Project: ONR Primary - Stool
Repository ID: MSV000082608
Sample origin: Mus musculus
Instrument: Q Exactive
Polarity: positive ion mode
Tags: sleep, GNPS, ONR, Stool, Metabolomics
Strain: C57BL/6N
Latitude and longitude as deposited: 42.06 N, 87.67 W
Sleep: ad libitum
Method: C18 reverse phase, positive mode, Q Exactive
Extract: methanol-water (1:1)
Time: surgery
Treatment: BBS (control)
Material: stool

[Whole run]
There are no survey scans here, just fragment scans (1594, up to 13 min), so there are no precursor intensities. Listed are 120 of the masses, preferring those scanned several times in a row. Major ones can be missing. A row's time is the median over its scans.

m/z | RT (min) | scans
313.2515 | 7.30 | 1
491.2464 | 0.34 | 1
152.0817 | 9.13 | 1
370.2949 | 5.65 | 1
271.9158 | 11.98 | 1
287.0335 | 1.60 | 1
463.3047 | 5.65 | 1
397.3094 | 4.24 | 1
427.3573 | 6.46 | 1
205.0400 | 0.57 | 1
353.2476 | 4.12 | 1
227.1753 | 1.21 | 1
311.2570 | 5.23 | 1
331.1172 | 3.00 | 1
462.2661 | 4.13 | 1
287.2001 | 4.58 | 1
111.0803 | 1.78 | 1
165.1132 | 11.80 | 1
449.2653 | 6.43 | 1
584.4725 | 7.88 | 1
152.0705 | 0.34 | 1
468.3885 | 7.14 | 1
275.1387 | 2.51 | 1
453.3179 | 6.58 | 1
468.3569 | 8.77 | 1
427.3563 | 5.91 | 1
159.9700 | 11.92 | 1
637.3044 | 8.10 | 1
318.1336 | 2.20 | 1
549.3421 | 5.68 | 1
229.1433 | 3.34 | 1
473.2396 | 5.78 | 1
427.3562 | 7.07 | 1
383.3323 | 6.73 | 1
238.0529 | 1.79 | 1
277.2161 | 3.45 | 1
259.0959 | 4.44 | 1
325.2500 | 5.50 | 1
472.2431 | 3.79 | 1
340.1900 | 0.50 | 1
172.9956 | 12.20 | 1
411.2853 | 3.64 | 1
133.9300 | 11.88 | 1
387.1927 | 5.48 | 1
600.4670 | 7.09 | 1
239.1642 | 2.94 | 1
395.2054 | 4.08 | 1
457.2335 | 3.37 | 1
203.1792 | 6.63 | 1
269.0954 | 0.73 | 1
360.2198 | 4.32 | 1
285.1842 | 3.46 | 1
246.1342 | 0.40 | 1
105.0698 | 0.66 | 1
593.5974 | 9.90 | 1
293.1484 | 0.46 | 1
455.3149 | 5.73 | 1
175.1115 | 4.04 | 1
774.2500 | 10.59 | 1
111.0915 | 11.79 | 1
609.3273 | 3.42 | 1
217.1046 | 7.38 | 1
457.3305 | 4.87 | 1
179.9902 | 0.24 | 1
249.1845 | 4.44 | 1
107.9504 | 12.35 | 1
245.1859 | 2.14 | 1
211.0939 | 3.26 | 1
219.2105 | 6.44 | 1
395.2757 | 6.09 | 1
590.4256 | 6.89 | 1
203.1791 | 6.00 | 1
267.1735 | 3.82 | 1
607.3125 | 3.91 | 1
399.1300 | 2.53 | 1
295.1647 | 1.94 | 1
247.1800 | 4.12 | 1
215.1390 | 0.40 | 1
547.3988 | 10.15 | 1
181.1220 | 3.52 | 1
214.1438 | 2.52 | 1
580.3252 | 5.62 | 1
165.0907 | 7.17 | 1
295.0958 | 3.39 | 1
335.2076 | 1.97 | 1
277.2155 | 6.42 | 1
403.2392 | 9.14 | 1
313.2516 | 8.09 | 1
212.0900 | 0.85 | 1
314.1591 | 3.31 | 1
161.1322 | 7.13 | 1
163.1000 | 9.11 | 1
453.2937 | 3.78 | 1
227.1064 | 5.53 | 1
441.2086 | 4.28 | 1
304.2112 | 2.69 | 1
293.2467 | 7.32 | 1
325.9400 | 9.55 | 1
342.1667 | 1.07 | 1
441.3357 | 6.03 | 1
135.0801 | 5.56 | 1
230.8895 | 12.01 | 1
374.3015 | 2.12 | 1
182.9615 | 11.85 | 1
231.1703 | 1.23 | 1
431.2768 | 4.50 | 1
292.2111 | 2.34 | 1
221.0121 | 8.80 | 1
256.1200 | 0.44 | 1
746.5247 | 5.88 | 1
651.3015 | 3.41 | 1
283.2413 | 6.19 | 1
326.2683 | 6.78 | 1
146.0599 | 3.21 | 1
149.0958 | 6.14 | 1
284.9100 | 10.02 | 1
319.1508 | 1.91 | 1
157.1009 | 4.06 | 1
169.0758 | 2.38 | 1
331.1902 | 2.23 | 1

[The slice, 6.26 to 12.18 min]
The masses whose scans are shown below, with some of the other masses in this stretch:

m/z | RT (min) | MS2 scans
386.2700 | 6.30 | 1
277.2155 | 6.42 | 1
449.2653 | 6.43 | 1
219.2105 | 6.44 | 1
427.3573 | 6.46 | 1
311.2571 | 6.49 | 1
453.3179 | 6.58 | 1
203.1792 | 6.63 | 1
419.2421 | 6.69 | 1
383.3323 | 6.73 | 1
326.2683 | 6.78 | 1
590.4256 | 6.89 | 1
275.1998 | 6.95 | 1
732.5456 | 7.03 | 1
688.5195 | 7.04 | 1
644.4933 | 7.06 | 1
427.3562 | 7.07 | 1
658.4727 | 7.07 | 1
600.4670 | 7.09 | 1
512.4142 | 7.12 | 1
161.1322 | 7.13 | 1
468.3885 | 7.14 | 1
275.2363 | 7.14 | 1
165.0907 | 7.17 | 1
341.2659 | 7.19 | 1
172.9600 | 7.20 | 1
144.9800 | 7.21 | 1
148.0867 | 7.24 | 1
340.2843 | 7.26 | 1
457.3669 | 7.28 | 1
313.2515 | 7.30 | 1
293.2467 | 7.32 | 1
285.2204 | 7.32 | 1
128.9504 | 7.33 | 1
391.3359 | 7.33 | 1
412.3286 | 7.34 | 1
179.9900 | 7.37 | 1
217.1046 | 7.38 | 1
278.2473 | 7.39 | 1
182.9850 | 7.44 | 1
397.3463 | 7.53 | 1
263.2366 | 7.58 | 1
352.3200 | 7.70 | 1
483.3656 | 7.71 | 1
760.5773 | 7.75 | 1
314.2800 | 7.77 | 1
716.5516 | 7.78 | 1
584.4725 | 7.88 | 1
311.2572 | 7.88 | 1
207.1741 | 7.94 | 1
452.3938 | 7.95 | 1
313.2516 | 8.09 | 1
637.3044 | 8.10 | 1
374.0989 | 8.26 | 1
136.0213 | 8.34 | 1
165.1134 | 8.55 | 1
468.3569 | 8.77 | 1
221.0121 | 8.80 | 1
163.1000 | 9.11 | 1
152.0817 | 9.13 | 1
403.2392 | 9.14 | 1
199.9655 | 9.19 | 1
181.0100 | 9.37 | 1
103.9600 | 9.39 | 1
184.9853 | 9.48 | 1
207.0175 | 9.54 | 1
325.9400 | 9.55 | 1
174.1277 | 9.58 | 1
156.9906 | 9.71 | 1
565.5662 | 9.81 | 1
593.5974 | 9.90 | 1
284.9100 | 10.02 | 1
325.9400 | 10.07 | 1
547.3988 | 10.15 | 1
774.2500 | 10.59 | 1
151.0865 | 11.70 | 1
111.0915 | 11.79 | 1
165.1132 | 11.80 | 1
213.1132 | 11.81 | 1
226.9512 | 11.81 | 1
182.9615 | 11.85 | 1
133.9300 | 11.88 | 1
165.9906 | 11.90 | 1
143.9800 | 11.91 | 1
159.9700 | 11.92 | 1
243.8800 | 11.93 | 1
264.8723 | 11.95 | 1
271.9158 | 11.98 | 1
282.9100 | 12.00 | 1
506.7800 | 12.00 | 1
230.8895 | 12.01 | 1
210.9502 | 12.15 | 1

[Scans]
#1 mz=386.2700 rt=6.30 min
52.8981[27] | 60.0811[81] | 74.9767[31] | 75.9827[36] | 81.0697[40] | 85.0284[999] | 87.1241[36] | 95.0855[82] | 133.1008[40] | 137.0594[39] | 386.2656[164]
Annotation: By mass alone: 95.0855 C7H11+, 85.0284 C4H5O2+, 60.0811 C3H10N+. Ranked ion formulas (unconfirmed): C24H36NO3+, score 0.26.

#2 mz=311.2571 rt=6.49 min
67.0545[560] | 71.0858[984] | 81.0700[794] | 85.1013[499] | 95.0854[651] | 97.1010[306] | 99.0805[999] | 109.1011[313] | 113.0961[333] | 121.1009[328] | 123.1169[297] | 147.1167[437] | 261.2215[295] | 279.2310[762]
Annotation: Tentatively the lipid FA 18:2;O methyl ester (C19H34O3, [M+H]+).
Peaks:
  m/z 279.2310 C18H31O2+
  m/z 261.2215 C18H29O+
  m/z 147.1167 C11H15+
  m/z 123.1169 C9H15+
  m/z 121.1009 C9H13+
  m/z 113.0961 C7H13O+
  m/z 109.1011 C8H13+
  m/z 99.0805 C6H11O+
  m/z 97.1010 C7H13+
  m/z 95.0854 C7H11+
  m/z 85.1013 C6H13+
  m/z 81.0700 C6H9+
  m/z 71.0858 C5H11+
  m/z 67.0545 C5H7+

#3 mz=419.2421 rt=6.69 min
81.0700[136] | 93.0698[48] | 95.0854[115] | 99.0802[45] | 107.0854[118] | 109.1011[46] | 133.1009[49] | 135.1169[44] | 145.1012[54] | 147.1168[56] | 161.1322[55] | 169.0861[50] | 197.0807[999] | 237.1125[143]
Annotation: C24H35O6+; most likely C24H34O6 as [M+H]+. No structure assigned.
Peaks:
  m/z 237.1125 C13H17O4+
  m/z 197.0807 C10H13O4+
  m/z 169.0861 C9H13O3+
  m/z 161.1322 C12H17+
  m/z 147.1168 C11H15+
  m/z 145.1012 C11H13+
  m/z 135.1169 C10H15+
  m/z 133.1009 C10H13+
  m/z 109.1011 C8H13+
  m/z 107.0854 C8H11+
  m/z 99.0802 C6H11O+
  m/z 95.0854 C7H11+
  m/z 93.0698 C7H9+
  m/z 81.0700 C6H9+

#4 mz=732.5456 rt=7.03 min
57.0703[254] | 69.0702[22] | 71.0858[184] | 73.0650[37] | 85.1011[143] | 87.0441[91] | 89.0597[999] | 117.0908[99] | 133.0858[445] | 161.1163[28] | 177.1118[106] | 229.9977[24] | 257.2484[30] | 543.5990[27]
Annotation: Tentatively CCCCCCCCCCCCOCCOCCOCCOCCOCCOCCOCCOCCOCCOCCOCCOCCO or a related isomer (C36H74O13, [M+NH4]+). Class: Organooxygen compounds.
Peaks:
  m/z 177.1118 C8H17O4+
  m/z 133.0858 C6H13O3+
  m/z 117.0908 C6H13O2+
  m/z 89.0597 C4H9O2+
  m/z 87.0441 C4H7O2+
  m/z 85.1011 C6H13+
  m/z 71.0858 C5H11+
  m/z 57.0703 C4H9+

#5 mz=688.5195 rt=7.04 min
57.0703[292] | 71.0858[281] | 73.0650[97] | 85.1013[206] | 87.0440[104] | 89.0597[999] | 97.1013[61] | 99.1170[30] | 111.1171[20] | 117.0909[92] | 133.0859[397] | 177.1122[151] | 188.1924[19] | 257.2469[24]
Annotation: Tentatively CCCCCCCCCCCCOCCOCCOCCOCCOCCOCCOCCOCCOCCOCCOCCO or a related isomer (C34H70O12, [M+NH4]+). Class: Organooxygen compounds.
Peaks:
  m/z 177.1122 C8H17O4+
  m/z 133.0859 C6H13O3+
  m/z 117.0909 C6H13O2+
  m/z 97.1013 C7H13+
  m/z 89.0597 C4H9O2+
  m/z 87.0440 C4H7O2+
  m/z 85.1013 C6H13+
  m/z 73.0650 C4H9O+
  m/z 71.0858 C5H11+
  m/z 57.0703 C4H9+

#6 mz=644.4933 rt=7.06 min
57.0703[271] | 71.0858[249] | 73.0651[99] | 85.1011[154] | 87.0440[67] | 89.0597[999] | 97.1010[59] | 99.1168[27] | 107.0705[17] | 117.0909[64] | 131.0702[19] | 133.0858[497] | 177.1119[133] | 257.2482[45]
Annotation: Tentatively CCCCCCCCCCCCOCCOCCOCCOCCOCCOCCOCCOCCOCCOCCO or a related isomer (C32H66O11, [M+NH4]+). Class: Organooxygen compounds.
Peaks:
  m/z 257.2482 C16H33O2+
  m/z 177.1119 C8H17O4+
  m/z 133.0858 C6H13O3+
  m/z 117.0909 C6H13O2+
  m/z 97.1010 C7H13+
  m/z 89.0597 C4H9O2+
  m/z 87.0440 C4H7O2+
  m/z 85.1011 C6H13+
  m/z 73.0651 C4H9O+
  m/z 71.0858 C5H11+
  m/z 57.0703 C4H9+

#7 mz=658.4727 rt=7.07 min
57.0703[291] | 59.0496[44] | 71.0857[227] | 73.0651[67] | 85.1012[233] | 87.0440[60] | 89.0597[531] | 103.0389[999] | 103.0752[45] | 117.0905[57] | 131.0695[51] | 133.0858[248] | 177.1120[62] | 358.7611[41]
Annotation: Tentatively CCCCCCCCCCCCOCCOCCOCCOCCOCCOCCOCCOCCOCCOCC(=O)O or a related isomer (C32H64O12, [M+NH4]+). Class: Carboxylic acids and derivatives.
Peaks:
  m/z 177.1120 C8H17O4+
  m/z 133.0858 C6H13O3+
  m/z 131.0695 C6H11O3+
  m/z 117.0905 C6H13O2+
  m/z 103.0752 C5H11O2+
  m/z 103.0389 C4H7O3+
  m/z 89.0597 C4H9O2+
  m/z 87.0440 C4H7O2+
  m/z 85.1012 C6H13+
  m/z 73.0651 C4H9O+
  m/z 71.0857 C5H11+
  m/z 59.0496 C3H7O+
  m/z 57.0703 C4H9+

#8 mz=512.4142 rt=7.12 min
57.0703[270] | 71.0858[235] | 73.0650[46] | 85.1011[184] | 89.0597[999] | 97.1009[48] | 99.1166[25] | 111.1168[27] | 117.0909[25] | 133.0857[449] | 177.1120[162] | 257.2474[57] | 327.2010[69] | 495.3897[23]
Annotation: Tentatively Dodecylheptaglycol, CCCCCCCCCCCCOCCOCCOCCOCCOCCOCCOCCO or a related isomer (C26H54O8, [M+NH4]+). Class: Organooxygen compounds.
Peaks:
  m/z 327.2010 C14H31O8+
  m/z 257.2474 C16H33O2+
  m/z 177.1120 C8H17O4+
  m/z 133.0857 C6H13O3+
  m/z 97.1009 C7H13+
  m/z 89.0597 C4H9O2+
  m/z 85.1011 C6H13+
  m/z 73.0650 C4H9O+
  m/z 71.0858 C5H11+
  m/z 57.0703 C4H9+

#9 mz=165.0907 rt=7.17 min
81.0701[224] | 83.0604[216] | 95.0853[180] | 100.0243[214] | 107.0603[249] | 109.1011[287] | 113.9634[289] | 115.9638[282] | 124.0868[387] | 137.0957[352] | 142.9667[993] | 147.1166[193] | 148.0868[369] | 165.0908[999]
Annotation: Ion formula C10H13O2+; adduct and structure open.

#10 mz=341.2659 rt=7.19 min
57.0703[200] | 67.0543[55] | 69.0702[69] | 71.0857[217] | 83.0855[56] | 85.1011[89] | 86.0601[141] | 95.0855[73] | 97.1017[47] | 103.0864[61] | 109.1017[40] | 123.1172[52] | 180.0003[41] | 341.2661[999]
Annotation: [M+Na]+ of C18H38O4; probably Triethylene Glycol Monododecyl Ether, CCCCCCCCCCCCOCCOCCOCCO or a near isomer. Class: Organooxygen compounds. Another ion of the same compound would help confirm this.
Peaks:
  m/z 341.2661 C18H38NaO4+ (precursor)
  m/z 123.1172 C9H15+
  m/z 109.1017 C8H13+
  m/z 97.1017 C7H13+
  m/z 95.0855 C7H11+
  m/z 85.1011 C6H13+
  m/z 83.0855 C6H11+
  m/z 71.0857 C5H11+
  m/z 69.0702 C5H9+
  m/z 67.0543 C5H7+
  m/z 57.0703 C4H9+

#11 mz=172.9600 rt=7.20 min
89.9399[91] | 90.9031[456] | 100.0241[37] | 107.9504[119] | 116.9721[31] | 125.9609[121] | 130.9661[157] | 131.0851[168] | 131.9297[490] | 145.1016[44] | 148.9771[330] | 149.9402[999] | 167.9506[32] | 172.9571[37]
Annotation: Reads as inorganic or metal-containing ion.

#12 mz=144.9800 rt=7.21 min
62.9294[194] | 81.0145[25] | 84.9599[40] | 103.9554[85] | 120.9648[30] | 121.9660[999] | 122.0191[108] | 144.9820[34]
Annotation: Reads as inorganic or metal-containing ion.

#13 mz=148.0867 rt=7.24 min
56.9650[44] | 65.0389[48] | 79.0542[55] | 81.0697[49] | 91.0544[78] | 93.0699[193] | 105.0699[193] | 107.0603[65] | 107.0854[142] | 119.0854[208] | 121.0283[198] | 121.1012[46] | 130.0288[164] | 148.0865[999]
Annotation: Best ion formula, uncertain: C8H10N3+.

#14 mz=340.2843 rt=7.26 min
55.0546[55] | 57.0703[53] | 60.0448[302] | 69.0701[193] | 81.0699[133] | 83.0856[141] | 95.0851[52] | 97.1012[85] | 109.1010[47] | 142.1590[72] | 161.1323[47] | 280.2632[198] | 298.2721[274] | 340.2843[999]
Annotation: C20H38NO3+; most likely C20H37NO3 as [M+H]+. No structure assigned. Class: Fatty Acyls.
Peaks:
  m/z 340.2843 C20H38NO3+ (precursor)
  m/z 280.2632 C18H34NO+
  m/z 161.1323 C12H17+
  m/z 142.1590 C9H20N+
  m/z 109.1010 C8H13+
  m/z 97.1012 C7H13+
  m/z 95.0851 C7H11+
  m/z 83.0856 C6H11+
  m/z 81.0699 C6H9+
  m/z 69.0701 C5H9+
  m/z 60.0448 C2H6NO+
  m/z 57.0703 C4H9+
  m/z 55.0546 C4H7+

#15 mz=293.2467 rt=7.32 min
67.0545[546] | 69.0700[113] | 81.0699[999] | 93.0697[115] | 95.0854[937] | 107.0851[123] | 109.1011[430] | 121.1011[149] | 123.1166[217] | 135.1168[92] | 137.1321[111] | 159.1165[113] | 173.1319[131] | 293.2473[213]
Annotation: Tentatively the lipid FA 18:3 methyl ester (C19H32O2, [M+H]+).
Peaks:
  m/z 293.2473 C19H33O2+ (precursor)
  m/z 159.1165 C12H15+
  m/z 137.1321 C10H17+
  m/z 135.1168 C10H15+
  m/z 123.1166 C9H15+
  m/z 121.1011 C9H13+
  m/z 109.1011 C8H13+
  m/z 107.0851 C8H11+
  m/z 95.0854 C7H11+
  m/z 93.0697 C7H9+
  m/z 81.0699 C6H9+
  m/z 69.0700 C5H9+
  m/z 67.0545 C5H7+

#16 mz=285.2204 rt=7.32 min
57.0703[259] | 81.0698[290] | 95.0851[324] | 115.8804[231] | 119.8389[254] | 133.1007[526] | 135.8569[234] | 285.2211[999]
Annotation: Best ion formula, uncertain: C20H29O+.
Possible structures for C20H28O [M+H]+ (probability):
  2-(4-butylphenyl)adamantan-2-ol, CCCCc1ccc(C2(O)C3CC4CC(C3)CC2C4)cc1, p=7%
  CC1OC2CCC=C3C=CC4C(CCC5(C)C1CCC45)C32, p=4%
  CC12C=CCC1C1CC=C3CC(=O)CCCC3(C)C1CC2, p=3%
  not listed, p=86%
Peaks:
  m/z 285.2211 C20H29O+ (precursor)
  m/z 133.1007 C10H13+
  m/z 95.0851 C7H11+
  m/z 81.0698 C6H9+
  m/z 57.0703 C4H9+

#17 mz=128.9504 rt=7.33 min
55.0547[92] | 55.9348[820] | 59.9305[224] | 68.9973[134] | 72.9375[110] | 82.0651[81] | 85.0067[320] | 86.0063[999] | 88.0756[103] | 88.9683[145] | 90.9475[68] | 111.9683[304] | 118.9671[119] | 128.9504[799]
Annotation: Reads as inorganic or metal-containing ion. A better scan would help confirm this.

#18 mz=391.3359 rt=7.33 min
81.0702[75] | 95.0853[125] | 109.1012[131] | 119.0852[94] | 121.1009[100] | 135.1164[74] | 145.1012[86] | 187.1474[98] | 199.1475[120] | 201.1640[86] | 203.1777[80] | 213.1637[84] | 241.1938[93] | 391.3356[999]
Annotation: Best ion formula, uncertain: C29H43+. Another ion of the same compound would help confirm this.
Peaks:
  m/z 391.3356 C29H43+ (precursor)
  m/z 241.1938 C18H25+
  m/z 213.1637 C16H21+
  m/z 201.1640 C15H21+
  m/z 199.1475 C15H19+
  m/z 187.1474 C14H19+
  m/z 145.1012 C11H13+
  m/z 135.1164 C10H15+
  m/z 121.1009 C9H13+
  m/z 119.0852 C9H11+
  m/z 109.1012 C8H13+
  m/z 95.0853 C7H11+
  m/z 81.0702 C6H9+

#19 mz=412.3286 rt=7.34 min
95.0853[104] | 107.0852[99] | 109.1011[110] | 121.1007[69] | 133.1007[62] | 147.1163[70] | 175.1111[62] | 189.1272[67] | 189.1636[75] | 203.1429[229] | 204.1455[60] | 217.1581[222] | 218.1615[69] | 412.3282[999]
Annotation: Best ion formula, uncertain: C28H43O2+. What was isolated is the M+1 isotope of that ion.

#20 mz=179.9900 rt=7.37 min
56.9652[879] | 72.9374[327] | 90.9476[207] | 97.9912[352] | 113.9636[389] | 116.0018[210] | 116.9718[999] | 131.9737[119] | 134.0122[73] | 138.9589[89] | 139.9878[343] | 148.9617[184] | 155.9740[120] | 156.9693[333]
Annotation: Reads as inorganic or metal-containing ion.

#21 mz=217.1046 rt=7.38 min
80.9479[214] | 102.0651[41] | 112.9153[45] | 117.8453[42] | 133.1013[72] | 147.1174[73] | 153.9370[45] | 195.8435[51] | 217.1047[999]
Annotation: Reads as inorganic or metal-containing ion. A better scan would help confirm this.

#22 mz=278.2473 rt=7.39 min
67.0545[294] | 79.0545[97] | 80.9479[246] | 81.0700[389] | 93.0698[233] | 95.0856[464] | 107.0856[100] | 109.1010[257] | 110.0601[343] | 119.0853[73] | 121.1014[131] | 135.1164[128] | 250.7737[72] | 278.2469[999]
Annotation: Ion formula C18H32NO+; adduct and structure open. A better scan would help confirm this.
Possible structures for C18H31NO [M+H]+ (probability):
  5-tridecyl-1H-pyrrole-2-carbaldehyde, CCCCCCCCCCCCCc1ccc(C=O)[nH]1, p=19%
  not listed, p=81%
Peaks:
  m/z 278.2469 C18H32NO+ (precursor)
  m/z 135.1164 C10H15+
  m/z 121.1014 C9H13+
  m/z 119.0853 C9H11+
  m/z 110.0601 C6H8NO+
  m/z 109.1010 C8H13+
  m/z 107.0856 C8H11+
  m/z 95.0856 C7H11+
  m/z 93.0698 C7H9+
  m/z 81.0700 C6H9+
  m/z 79.0545 C6H7+
  m/z 67.0545 C5H7+

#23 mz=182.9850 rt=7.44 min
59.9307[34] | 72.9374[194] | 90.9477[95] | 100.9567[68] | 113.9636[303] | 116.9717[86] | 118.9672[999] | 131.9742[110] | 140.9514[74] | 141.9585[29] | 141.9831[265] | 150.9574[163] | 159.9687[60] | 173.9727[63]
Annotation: Reads as inorganic or metal-containing ion.

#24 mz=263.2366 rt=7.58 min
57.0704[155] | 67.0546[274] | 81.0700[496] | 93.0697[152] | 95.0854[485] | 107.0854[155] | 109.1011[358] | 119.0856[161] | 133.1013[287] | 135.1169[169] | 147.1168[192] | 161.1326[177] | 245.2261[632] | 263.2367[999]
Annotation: Ion formula C18H31O+; adduct and structure open. Class: Fatty Acyls.
Peaks:
  m/z 263.2367 C18H31O+ (precursor)
  m/z 245.2261 C18H29+
  m/z 161.1326 C12H17+
  m/z 147.1168 C11H15+
  m/z 135.1169 C10H15+
  m/z 133.1013 C10H13+
  m/z 119.0856 C9H11+
  m/z 109.1011 C8H13+
  m/z 107.0854 C8H11+
  m/z 95.0854 C7H11+
  m/z 93.0697 C7H9+
  m/z 81.0700 C6H9+
  m/z 67.0546 C5H7+
  m/z 57.0704 C4H9+

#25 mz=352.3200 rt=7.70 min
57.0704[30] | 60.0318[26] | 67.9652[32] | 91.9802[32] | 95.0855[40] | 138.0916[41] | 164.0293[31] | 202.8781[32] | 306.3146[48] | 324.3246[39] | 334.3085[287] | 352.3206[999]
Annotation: Ion formula C22H42NO2+; adduct and structure open.

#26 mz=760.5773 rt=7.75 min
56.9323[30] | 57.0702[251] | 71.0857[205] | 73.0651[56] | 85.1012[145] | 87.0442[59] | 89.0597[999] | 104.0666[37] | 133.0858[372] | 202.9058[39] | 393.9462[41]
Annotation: Tentatively CCCCCCCCCCCCCCOCCOCCOCCOCCOCCOCCOCCOCCOCCOCCOCCOCCO or a related isomer (C38H78O13, [M+NH4]+). Class: Organooxygen compounds.
Peaks:
  m/z 133.0858 C6H13O3+
  m/z 89.0597 C4H9O2+
  m/z 87.0442 C4H7O2+
  m/z 85.1012 C6H13+
  m/z 73.0651 C4H9O+
  m/z 71.0857 C5H11+
  m/z 57.0702 C4H9+

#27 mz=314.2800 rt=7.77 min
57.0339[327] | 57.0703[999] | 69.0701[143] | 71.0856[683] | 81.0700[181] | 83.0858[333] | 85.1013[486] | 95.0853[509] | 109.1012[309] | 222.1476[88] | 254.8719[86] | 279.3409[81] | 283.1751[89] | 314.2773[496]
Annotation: By mass alone: 109.1012 C8H13+, 95.0853 C7H11+, 85.1013 C6H13+, 83.0858 C6H11+, 81.0700 C6H9+, 71.0856 C5H11+, 69.0701 C5H9+, 57.0703 C4H9+, 57.0339 C3H5O+.

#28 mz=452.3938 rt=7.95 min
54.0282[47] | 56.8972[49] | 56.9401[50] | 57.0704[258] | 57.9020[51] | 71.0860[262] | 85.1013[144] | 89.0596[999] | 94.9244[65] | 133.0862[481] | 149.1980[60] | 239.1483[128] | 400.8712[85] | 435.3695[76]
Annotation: Tentatively CCCCCCCCCCCCCCOCCOCCOCCOCCOCCO or a related isomer (C24H50O6, [M+NH4]+). Class: Organooxygen compounds.
Peaks:
  m/z 435.3695 C24H51O6+
  m/z 239.1483 C10H23O6+
  m/z 85.1013 C6H13+
  m/z 71.0860 C5H11+
  m/z 57.0704 C4H9+

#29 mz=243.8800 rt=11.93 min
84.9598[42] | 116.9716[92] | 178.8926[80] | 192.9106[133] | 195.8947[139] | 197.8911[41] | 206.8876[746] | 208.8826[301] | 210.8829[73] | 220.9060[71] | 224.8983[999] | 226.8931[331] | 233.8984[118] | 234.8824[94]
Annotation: Reads as inorganic or metal-containing ion. A better scan would help confirm this.

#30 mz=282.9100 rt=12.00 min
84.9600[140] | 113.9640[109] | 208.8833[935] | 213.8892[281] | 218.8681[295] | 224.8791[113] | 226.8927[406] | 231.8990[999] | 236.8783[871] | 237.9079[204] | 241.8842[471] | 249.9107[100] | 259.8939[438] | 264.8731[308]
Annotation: Reads as inorganic or metal-containing ion.

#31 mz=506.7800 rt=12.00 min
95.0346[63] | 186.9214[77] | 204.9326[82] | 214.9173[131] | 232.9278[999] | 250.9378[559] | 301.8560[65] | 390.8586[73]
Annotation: Reads as inorganic or metal-containing ion.

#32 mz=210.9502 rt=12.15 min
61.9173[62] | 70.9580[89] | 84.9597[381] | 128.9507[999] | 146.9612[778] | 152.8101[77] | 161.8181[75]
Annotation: Reads as inorganic or metal-containing ion.

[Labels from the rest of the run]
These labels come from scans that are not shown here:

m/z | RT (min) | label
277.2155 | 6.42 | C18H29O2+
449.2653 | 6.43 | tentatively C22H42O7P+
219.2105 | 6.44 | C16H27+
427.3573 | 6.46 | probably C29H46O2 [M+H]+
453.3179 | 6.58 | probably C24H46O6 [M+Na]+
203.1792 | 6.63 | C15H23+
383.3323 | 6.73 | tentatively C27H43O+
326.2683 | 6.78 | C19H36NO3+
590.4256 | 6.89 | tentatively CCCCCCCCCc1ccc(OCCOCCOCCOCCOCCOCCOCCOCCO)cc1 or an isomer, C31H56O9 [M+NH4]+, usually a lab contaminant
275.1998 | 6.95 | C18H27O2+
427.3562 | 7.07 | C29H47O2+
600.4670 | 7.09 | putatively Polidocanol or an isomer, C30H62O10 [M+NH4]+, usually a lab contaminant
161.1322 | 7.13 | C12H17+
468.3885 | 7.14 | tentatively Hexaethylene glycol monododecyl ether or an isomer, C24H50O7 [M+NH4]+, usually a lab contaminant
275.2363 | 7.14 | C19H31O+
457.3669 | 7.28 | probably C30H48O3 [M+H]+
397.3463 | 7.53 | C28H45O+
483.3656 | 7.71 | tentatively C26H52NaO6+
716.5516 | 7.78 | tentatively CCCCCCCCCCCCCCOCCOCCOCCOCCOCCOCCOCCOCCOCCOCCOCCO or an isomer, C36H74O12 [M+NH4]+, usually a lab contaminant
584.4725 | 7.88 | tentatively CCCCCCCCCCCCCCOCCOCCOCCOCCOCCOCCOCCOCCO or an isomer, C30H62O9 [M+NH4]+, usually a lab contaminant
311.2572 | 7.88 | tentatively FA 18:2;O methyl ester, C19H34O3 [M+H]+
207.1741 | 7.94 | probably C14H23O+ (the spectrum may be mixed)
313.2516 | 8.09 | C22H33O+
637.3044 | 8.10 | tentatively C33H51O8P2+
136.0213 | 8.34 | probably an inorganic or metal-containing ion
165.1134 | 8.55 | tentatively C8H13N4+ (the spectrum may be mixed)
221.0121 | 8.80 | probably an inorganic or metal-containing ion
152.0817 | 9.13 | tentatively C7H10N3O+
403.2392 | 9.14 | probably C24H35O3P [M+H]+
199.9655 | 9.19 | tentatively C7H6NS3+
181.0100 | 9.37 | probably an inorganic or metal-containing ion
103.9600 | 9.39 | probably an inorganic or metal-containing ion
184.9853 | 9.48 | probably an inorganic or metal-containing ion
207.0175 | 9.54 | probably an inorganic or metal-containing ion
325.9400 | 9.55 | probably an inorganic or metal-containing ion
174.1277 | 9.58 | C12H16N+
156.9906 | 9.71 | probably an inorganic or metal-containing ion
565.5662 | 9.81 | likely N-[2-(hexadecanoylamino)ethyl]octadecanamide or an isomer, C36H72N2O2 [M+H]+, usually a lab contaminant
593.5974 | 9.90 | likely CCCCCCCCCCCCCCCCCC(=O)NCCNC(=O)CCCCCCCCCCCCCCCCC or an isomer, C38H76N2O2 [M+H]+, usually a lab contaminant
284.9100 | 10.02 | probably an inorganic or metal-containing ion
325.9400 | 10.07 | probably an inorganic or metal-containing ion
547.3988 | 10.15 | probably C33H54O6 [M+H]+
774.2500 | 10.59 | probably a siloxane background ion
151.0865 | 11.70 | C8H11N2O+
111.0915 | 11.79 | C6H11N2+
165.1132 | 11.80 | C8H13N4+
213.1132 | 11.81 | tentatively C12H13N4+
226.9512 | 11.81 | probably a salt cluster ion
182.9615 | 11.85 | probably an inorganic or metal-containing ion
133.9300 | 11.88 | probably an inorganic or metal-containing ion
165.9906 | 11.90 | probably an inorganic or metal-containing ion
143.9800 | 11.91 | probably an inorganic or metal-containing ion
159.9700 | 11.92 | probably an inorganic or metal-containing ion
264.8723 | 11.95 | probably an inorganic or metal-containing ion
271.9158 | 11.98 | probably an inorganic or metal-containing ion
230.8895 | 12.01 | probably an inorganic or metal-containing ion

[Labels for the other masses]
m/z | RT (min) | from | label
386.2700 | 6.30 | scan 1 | unlabelled
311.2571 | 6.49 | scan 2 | tentatively FA 18:2;O methyl ester, C19H34O3 [M+H]+
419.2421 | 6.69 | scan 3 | probably C24H34O6 [M+H]+
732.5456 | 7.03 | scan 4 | tentatively CCCCCCCCCCCCOCCOCCOCCOCCOCCOCCOCCOCCOCCOCCOCCOCCO or an isomer, C36H74O13 [M+NH4]+, usually a lab contaminant
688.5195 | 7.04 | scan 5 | tentatively CCCCCCCCCCCCOCCOCCOCCOCCOCCOCCOCCOCCOCCOCCOCCO or an isomer, C34H70O12 [M+NH4]+, usually a lab contaminant
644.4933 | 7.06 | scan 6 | tentatively CCCCCCCCCCCCOCCOCCOCCOCCOCCOCCOCCOCCOCCOCCO or an isomer, C32H66O11 [M+NH4]+, usually a lab contaminant
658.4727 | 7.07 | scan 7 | tentatively CCCCCCCCCCCCOCCOCCOCCOCCOCCOCCOCCOCCOCCOCC(=O)O or an isomer, C32H64O12 [M+NH4]+, usually a lab contaminant
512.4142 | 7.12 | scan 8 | tentatively Dodecylheptaglycol or an isomer, C26H54O8 [M+NH4]+, usually a lab contaminant
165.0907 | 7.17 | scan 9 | probably C10H13O2+
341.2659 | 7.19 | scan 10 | likely Triethylene Glycol Monododecyl Ether or an isomer, C18H38O4 [M+Na]+, usually a lab contaminant
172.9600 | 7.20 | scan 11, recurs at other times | probably an inorganic or metal-containing ion (perhaps background, or a peak's tail)
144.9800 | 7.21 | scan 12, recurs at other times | probably an inorganic or metal-containing ion (perhaps background, or a peak's tail)
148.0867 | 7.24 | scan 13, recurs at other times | tentatively C8H10N3+ (perhaps background, or a peak's tail)
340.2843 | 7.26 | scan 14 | probably C20H37NO3 [M+H]+
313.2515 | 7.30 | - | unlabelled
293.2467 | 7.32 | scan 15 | tentatively FA 18:3 methyl ester, C19H32O2 [M+H]+
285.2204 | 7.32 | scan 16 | tentatively C20H29O+
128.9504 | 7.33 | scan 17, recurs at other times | probably an inorganic or metal-containing ion (perhaps background, or a peak's tail)
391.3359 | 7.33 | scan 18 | tentatively C29H43+
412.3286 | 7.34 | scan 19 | perhaps an isotope peak of C28H43O2+
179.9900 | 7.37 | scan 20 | probably an inorganic or metal-containing ion
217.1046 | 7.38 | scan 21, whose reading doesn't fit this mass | unlabelled
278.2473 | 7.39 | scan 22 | probably C18H32NO+
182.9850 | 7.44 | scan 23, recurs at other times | probably an inorganic or metal-containing ion (perhaps background, or a peak's tail)
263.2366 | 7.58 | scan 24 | C18H31O+
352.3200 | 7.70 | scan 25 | probably C22H42NO2+
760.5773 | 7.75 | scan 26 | tentatively CCCCCCCCCCCCCCOCCOCCOCCOCCOCCOCCOCCOCCOCCOCCOCCOCCO or an isomer, C38H78O13 [M+NH4]+, usually a lab contaminant
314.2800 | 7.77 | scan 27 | unlabelled
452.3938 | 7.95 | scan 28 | tentatively CCCCCCCCCCCCCCOCCOCCOCCOCCOCCO or an isomer, C24H50O6 [M+NH4]+, usually a lab contaminant
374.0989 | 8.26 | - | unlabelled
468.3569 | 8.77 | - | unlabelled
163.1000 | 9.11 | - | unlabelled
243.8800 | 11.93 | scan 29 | probably an inorganic or metal-containing ion
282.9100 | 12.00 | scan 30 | probably an inorganic or metal-containing ion
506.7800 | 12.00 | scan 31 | probably an inorganic or metal-containing ion
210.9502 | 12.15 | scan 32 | probably an inorganic or metal-containing ion